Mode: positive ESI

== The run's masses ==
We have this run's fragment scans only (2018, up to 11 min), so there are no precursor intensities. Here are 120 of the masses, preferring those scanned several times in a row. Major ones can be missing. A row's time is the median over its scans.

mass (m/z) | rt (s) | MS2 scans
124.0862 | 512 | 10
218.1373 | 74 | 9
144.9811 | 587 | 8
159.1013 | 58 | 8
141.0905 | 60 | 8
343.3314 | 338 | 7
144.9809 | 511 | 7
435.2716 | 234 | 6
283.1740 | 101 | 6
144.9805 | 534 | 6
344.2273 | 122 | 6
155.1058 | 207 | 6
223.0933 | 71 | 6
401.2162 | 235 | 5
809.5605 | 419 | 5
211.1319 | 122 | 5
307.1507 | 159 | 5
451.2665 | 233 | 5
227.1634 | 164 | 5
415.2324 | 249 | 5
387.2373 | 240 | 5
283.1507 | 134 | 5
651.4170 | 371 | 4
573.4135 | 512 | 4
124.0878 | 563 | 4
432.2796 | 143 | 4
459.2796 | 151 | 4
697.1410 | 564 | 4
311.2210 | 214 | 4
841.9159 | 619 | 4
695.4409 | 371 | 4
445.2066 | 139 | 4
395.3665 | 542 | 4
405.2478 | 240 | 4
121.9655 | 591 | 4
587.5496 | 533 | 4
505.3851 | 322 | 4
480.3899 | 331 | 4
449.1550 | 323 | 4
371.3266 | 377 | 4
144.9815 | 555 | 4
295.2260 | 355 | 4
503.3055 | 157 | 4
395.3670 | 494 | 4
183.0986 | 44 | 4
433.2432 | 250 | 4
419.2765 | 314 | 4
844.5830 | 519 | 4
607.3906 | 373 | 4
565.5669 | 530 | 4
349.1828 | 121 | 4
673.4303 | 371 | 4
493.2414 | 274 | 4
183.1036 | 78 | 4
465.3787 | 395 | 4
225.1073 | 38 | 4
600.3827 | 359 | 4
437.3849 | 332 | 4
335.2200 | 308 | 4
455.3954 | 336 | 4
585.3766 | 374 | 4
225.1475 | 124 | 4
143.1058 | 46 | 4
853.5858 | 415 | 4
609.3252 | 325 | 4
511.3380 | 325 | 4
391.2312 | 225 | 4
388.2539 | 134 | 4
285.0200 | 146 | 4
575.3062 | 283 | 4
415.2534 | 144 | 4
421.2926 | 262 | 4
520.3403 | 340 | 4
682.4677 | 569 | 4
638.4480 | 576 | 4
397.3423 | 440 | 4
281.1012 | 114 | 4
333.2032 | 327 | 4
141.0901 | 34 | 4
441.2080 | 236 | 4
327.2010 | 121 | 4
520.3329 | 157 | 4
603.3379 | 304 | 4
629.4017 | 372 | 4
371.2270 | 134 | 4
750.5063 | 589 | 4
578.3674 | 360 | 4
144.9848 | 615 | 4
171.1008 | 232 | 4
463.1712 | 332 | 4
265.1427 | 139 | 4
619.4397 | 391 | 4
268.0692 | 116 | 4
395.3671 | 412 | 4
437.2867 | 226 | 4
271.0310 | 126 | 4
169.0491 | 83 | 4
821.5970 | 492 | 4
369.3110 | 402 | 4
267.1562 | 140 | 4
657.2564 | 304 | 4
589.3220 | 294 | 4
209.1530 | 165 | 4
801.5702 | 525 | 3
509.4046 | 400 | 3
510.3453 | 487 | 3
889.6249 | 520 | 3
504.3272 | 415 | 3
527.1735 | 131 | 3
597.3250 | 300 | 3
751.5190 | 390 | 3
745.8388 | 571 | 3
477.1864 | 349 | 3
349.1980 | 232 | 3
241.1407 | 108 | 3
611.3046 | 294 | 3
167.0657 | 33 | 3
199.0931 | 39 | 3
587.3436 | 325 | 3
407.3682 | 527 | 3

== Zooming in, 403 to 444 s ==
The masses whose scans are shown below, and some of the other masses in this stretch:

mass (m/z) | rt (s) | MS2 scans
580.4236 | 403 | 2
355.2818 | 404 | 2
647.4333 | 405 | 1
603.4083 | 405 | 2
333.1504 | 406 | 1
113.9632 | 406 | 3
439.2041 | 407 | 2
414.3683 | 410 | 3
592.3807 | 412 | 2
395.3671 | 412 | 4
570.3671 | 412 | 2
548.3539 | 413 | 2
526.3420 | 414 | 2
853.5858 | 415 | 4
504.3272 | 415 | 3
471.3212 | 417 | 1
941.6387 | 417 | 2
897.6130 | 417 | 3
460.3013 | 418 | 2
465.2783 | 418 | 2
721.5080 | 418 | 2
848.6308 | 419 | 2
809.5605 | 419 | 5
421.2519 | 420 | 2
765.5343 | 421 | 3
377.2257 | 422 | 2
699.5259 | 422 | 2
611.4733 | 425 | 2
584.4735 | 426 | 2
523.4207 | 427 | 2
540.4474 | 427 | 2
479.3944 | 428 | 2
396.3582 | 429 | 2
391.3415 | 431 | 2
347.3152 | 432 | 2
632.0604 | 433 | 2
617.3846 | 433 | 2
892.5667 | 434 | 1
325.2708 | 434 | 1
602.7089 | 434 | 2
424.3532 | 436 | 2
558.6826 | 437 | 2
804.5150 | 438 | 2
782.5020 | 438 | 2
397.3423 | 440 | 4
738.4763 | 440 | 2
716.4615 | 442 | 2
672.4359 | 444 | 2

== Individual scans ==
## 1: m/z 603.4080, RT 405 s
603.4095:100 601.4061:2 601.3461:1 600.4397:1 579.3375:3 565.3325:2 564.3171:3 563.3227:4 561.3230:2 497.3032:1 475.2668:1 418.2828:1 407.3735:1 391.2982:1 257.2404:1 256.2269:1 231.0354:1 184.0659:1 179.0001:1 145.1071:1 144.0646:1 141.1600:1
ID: Ion formula probably C30H60NaO10+. Another ion of the same compound would help confirm this.

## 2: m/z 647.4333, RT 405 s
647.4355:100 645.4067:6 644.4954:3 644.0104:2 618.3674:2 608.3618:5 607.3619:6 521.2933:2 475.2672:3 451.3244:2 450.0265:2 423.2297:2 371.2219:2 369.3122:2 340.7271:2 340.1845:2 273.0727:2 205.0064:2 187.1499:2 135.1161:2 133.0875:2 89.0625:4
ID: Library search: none. No formula scored well. By mass alone: 135.1161 C10H15+.

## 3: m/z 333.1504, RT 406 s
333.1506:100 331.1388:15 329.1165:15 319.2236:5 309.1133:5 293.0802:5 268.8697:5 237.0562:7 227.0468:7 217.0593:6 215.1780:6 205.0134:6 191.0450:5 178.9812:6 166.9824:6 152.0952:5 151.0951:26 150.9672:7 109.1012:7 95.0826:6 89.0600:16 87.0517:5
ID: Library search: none. No formula scored well. By mass alone: 109.1012 C8H13+, 89.0600 C4H9O2+.

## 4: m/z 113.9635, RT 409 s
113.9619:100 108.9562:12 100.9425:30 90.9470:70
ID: Reads as inorganic or metal-containing ion.

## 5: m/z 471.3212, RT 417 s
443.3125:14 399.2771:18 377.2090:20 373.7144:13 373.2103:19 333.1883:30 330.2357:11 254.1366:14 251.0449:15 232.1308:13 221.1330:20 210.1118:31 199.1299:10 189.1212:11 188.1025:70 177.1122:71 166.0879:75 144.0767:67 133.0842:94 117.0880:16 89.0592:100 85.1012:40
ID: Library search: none. No formula scored well. By mass alone: 89.0592 C4H9O2+, 85.1012 C6H13+.

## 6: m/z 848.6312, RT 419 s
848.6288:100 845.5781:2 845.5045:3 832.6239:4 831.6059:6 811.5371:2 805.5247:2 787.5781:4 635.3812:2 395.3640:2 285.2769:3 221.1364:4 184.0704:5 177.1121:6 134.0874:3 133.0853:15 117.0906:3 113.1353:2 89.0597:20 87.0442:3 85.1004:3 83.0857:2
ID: Likely formula C42H86O15 ([M+NH4]+, ion C42H90NO15+). Likely class: Organooxygen compounds.
Structure candidates for C42H86O15 [M+NH4]+, most likely first:
  CCCCCCCCCCCCCCOCCOCCOCCOCCOCCOCCOCCOCCOCCOCCOCCOCCOCCOCCO, p=0.38
  not listed, p=0.62
Peaks:
  m/z 848.6288 C42H90NO15+ precursor
  m/z 831.6059 C42H87O15+ (loss of NH3)
  m/z 787.5781 C40H83O14+ (loss of C2H7NO)
  m/z 635.3812 C28H59O15+
  m/z 285.2769 C18H37O2+
  m/z 177.1121 C8H17O4+
  m/z 133.0853 C6H13O3+
  m/z 117.0906 C6H13O2+
  m/z 89.0597 C4H9O2+
  m/z 87.0442 C4H7O2+
  m/z 85.1004 C6H13+
  m/z 83.0857 C6H11+

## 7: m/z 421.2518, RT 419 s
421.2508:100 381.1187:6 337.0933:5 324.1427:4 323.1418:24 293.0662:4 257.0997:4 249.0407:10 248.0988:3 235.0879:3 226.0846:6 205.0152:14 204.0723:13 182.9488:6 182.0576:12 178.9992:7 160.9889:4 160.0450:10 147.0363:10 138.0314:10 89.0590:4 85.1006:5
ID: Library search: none. No formula scored well. By mass alone: 89.0590 C4H9O2+, 85.1006 C6H13+.

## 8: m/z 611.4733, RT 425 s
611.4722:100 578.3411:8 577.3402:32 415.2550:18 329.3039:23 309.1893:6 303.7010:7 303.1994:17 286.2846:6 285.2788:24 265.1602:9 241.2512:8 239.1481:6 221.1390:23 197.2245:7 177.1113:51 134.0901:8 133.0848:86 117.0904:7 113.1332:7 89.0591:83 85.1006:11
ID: [M+H]+ of C32H66O10; a weak lead is CCCCCCCCCCCCCCOCCOCCOCCOCCOCCOCCOCCOCCOCCO or something close to it.
Structure candidates for C32H66O10 [M+H]+, most likely first:
  CCCCCCCCCCCCCCOCCOCCOCCOCCOCCOCCOCCOCCOCCO, p=0.35
  not listed, p=0.65
Peaks:
  m/z 611.4722 C32H67O10+ precursor
  m/z 415.2550 C18H39O10+
  m/z 329.3039 C20H41O3+
  m/z 309.1893 C14H29O7+
  m/z 285.2788 C18H37O2+
  m/z 241.2512 C16H33O+
  m/z 239.1481 C10H23O6+
  m/z 177.1113 C8H17O4+
  m/z 133.0848 C6H13O3+
  m/z 117.0904 C6H13O2+
  m/z 113.1332 C8H17+
  m/z 89.0591 C4H9O2+
  m/z 85.1006 C6H13+

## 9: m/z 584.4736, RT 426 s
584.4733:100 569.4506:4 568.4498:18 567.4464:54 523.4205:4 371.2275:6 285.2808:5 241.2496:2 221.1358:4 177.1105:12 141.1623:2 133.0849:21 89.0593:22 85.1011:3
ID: [M+NH4]+ of C30H62O9; a weak lead is CCCCCCCCCCCCCCOCCOCCOCCOCCOCCOCCOCCOCCO or something close to it. This scan alone may not settle the call.
Peaks:
  m/z 584.4733 C30H66NO9+ precursor
  m/z 567.4464 C30H63O9+ (loss of NH3)
  m/z 523.4205 C28H59O8+ (loss of C2H7NO)
  m/z 371.2275 C16H35O9+
  m/z 133.0849 C6H13O3+
  m/z 89.0593 C4H9O2+
  m/z 85.1011 C6H13+

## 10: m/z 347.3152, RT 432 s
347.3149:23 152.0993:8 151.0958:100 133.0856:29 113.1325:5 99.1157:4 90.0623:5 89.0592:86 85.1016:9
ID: Likely 2-[2-(2-tetradecoxyethoxy)ethoxy]ethanol, CCCCCCCCCCCCCCOCCOCCOCCO or a close isomer (C20H42O4, [M+H]+). Likely class: Organooxygen compounds.
Peaks:
  m/z 347.3149 C20H43O4+ precursor
  m/z 151.0958 C6H15O4+
  m/z 113.1325 C8H17+
  m/z 99.1157 C7H15+
  m/z 85.1016 C6H13+

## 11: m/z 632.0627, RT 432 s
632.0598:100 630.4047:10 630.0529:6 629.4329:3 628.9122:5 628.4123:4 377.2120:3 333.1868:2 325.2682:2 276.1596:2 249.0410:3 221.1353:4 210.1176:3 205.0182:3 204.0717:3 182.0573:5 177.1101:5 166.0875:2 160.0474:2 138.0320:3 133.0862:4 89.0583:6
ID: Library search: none. No formula scored well. By mass alone: 133.0862 C6H13O3+.

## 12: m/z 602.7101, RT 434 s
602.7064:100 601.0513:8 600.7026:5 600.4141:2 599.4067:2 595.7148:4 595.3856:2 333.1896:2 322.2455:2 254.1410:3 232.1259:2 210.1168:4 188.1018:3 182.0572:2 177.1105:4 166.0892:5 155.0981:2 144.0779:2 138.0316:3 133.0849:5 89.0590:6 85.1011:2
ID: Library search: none. No formula scored well. By mass alone: 89.0590 C4H9O2+, 85.1011 C6H13+.

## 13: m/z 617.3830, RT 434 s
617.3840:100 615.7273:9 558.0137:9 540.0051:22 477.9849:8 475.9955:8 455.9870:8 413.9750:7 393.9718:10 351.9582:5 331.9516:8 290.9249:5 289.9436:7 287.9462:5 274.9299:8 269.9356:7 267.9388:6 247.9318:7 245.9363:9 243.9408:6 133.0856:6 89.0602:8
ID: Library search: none. No formula scored well. By mass alone: 133.0856 C6H13O3+, 89.0602 C4H9O2+.

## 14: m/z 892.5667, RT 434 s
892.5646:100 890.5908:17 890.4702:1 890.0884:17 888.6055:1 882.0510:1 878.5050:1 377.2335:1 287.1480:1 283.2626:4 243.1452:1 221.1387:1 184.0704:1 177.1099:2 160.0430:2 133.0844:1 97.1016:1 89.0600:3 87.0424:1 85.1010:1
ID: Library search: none. No formula scored well. By mass alone: 97.1016 C7H13+, 89.0600 C4H9O2+.

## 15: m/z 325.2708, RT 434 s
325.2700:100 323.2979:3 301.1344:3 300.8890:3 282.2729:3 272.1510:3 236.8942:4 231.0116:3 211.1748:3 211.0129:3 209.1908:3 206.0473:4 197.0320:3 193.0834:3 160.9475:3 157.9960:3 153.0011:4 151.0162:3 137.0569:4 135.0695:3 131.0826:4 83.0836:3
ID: Composition C18H38NaO3+; not identified further. Another ion of the same compound would help confirm this.

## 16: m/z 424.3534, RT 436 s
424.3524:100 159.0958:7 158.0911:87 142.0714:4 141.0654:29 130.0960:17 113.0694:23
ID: Composition C24H46N3O3+; not identified further. This scan alone may not settle the call.
Peaks:
  m/z 424.3524 C24H46N3O3+ precursor
  m/z 158.0911 C6H12N3O2+
  m/z 141.0654 C6H9N2O2+

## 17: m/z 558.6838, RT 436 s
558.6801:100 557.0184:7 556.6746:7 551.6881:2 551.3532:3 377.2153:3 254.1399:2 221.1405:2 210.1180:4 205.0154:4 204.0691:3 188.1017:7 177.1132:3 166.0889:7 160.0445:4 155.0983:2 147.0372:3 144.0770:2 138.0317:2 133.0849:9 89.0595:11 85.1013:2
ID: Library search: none. No formula scored well. By mass alone: 89.0595 C4H9O2+, 85.1013 C6H13+.

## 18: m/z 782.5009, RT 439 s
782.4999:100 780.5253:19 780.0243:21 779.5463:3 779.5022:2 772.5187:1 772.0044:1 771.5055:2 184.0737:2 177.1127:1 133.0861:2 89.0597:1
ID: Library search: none. No formula scored well. By mass alone: 133.0861 C6H13O3+, 89.0597 C4H9O2+.

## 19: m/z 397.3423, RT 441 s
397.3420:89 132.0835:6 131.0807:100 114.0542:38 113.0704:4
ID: Likely formula C23H44N2O3 ([M+H]+, ion C23H45N2O3+).
Structure candidates for C23H44N2O3 [M+H]+, most likely first:
  CCCCCCCCCCCCCCCCCC(=O)NCCN1CCOC1=O (in silico), p=0.16
  not listed, p=0.84
Peaks:
  m/z 397.3420 C23H45N2O3+ precursor
  m/z 131.0807 C5H11N2O2+
  m/z 114.0542 C5H8NO2+
  m/z 113.0704 C5H9N2O+

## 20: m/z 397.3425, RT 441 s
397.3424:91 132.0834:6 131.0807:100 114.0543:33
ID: Likely formula C23H44N2O3 ([M+H]+, ion C23H45N2O3+).
Structure candidates for C23H44N2O3 [M+H]+, most likely first:
  CCCCCCCCCCCCCCCCCC(=O)NCCN1CCOC1=O (in silico), p=0.16
  not listed, p=0.84
Peaks:
  m/z 397.3424 C23H45N2O3+ precursor
  m/z 131.0807 C5H11N2O2+
  m/z 114.0543 C5H8NO2+

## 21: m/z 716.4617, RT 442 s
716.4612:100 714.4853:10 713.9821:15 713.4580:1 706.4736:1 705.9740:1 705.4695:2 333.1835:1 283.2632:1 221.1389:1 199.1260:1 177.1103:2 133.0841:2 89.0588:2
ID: Ion formula probably C34H70NO12S+. This scan alone may not settle the call.

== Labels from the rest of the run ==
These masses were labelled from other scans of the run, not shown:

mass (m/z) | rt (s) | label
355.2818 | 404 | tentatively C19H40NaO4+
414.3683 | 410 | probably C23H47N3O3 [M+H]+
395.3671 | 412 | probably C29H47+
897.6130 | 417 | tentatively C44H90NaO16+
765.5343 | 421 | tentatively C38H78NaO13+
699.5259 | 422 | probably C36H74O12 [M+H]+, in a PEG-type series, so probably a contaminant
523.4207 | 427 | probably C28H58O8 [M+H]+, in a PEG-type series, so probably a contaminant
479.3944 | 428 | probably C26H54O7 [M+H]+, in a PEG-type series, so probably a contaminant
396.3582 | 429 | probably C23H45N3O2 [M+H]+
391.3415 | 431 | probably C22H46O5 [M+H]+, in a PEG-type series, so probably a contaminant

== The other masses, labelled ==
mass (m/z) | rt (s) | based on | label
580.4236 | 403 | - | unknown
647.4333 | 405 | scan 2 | unknown
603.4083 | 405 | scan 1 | tentatively C30H60NaO10+
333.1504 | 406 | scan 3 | unknown
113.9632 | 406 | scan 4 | probably an inorganic or metal-containing ion
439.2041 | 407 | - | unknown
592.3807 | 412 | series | probably an ethoxylated polymer, one of a series with steps of C2H4O
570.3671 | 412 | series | probably an ethoxylated polymer, one of a series with steps of C2H4O
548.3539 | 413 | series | probably an ethoxylated polymer, one of a series with steps of C2H4O
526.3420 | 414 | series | probably an ethoxylated polymer, one of a series with steps of C2H4O
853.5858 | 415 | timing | probably [M+Na]+ of the molecule that gives 848.6308 (C42H86O15)
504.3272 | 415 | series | probably an ethoxylated polymer, one of a series with steps of C2H4O
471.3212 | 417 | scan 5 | unknown
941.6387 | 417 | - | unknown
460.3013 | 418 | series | probably an ethoxylated polymer, one of a series with steps of C2H4O
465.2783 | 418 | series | probably an ethoxylated polymer, one of a series with steps of C2H4O
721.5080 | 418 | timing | probably [M+Na]+ of the molecule that gives 699.5259 (C36H74O12), in a PEG-type series, so probably a contaminant
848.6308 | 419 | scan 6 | probably C42H86O15 [M+NH4]+
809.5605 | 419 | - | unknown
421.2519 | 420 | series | probably an ethoxylated polymer, one of a series with steps of C2H4O
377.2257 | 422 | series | probably an ethoxylated polymer, one of a series with steps of C2H4O
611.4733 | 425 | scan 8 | tentatively CCCCCCCCCCCCCCOCCOCCOCCOCCOCCOCCOCCOCCOCCO or an isomer, C32H66O10 [M+H]+, usually a lab contaminant
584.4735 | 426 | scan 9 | tentatively CCCCCCCCCCCCCCOCCOCCOCCOCCOCCOCCOCCOCCO or an isomer, C30H62O9 [M+NH4]+, usually a lab contaminant
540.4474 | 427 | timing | probably [M+NH4]+ of the molecule that gives 523.4207 (C28H58O8), in a PEG-type series, so probably a contaminant
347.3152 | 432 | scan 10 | likely 2-[2-(2-tetradecoxyethoxy)ethoxy]ethanol or an isomer, C20H42O4 [M+H]+, usually a lab contaminant
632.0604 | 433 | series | probably an ethoxylated polymer, one of a series with steps of C2H4O
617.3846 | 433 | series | probably an ethoxylated polymer, one of a series with steps of C2H4O
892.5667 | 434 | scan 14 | unknown
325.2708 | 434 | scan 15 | probably C18H38NaO3+
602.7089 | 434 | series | probably an ethoxylated polymer, one of a series with steps of C2H4O
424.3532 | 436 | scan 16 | probably C24H46N3O3+
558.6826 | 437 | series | probably an ethoxylated polymer, one of a series with steps of C2H4O
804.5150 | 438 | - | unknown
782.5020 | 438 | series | probably an ethoxylated polymer, one of a series with steps of C2H4O
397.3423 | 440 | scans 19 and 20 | probably C23H44N2O3 [M+H]+
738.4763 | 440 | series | probably an ethoxylated polymer, one of a series with steps of C2H4O
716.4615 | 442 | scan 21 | tentatively C34H70NO12S+, in a PEG-type series, so probably a contaminant
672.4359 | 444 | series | probably an ethoxylated polymer, one of a series with steps of C2H4O

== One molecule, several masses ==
- At 419 s, 2 masses probably come from one molecule, C42H86O15: 848.6308 [M+NH4]+ and 853.5858 [M+Na]+.
- At 422 s, 2 masses probably come from one molecule, C36H74O12, in a PEG-type series, so probably a contaminant: 699.5259 [M+H]+ and 721.5080 [M+Na]+.
- At 427 s, 2 masses probably come from one molecule, C28H58O8, in a PEG-type series, so probably a contaminant: 523.4207 [M+H]+ and 540.4474 [M+NH4]+.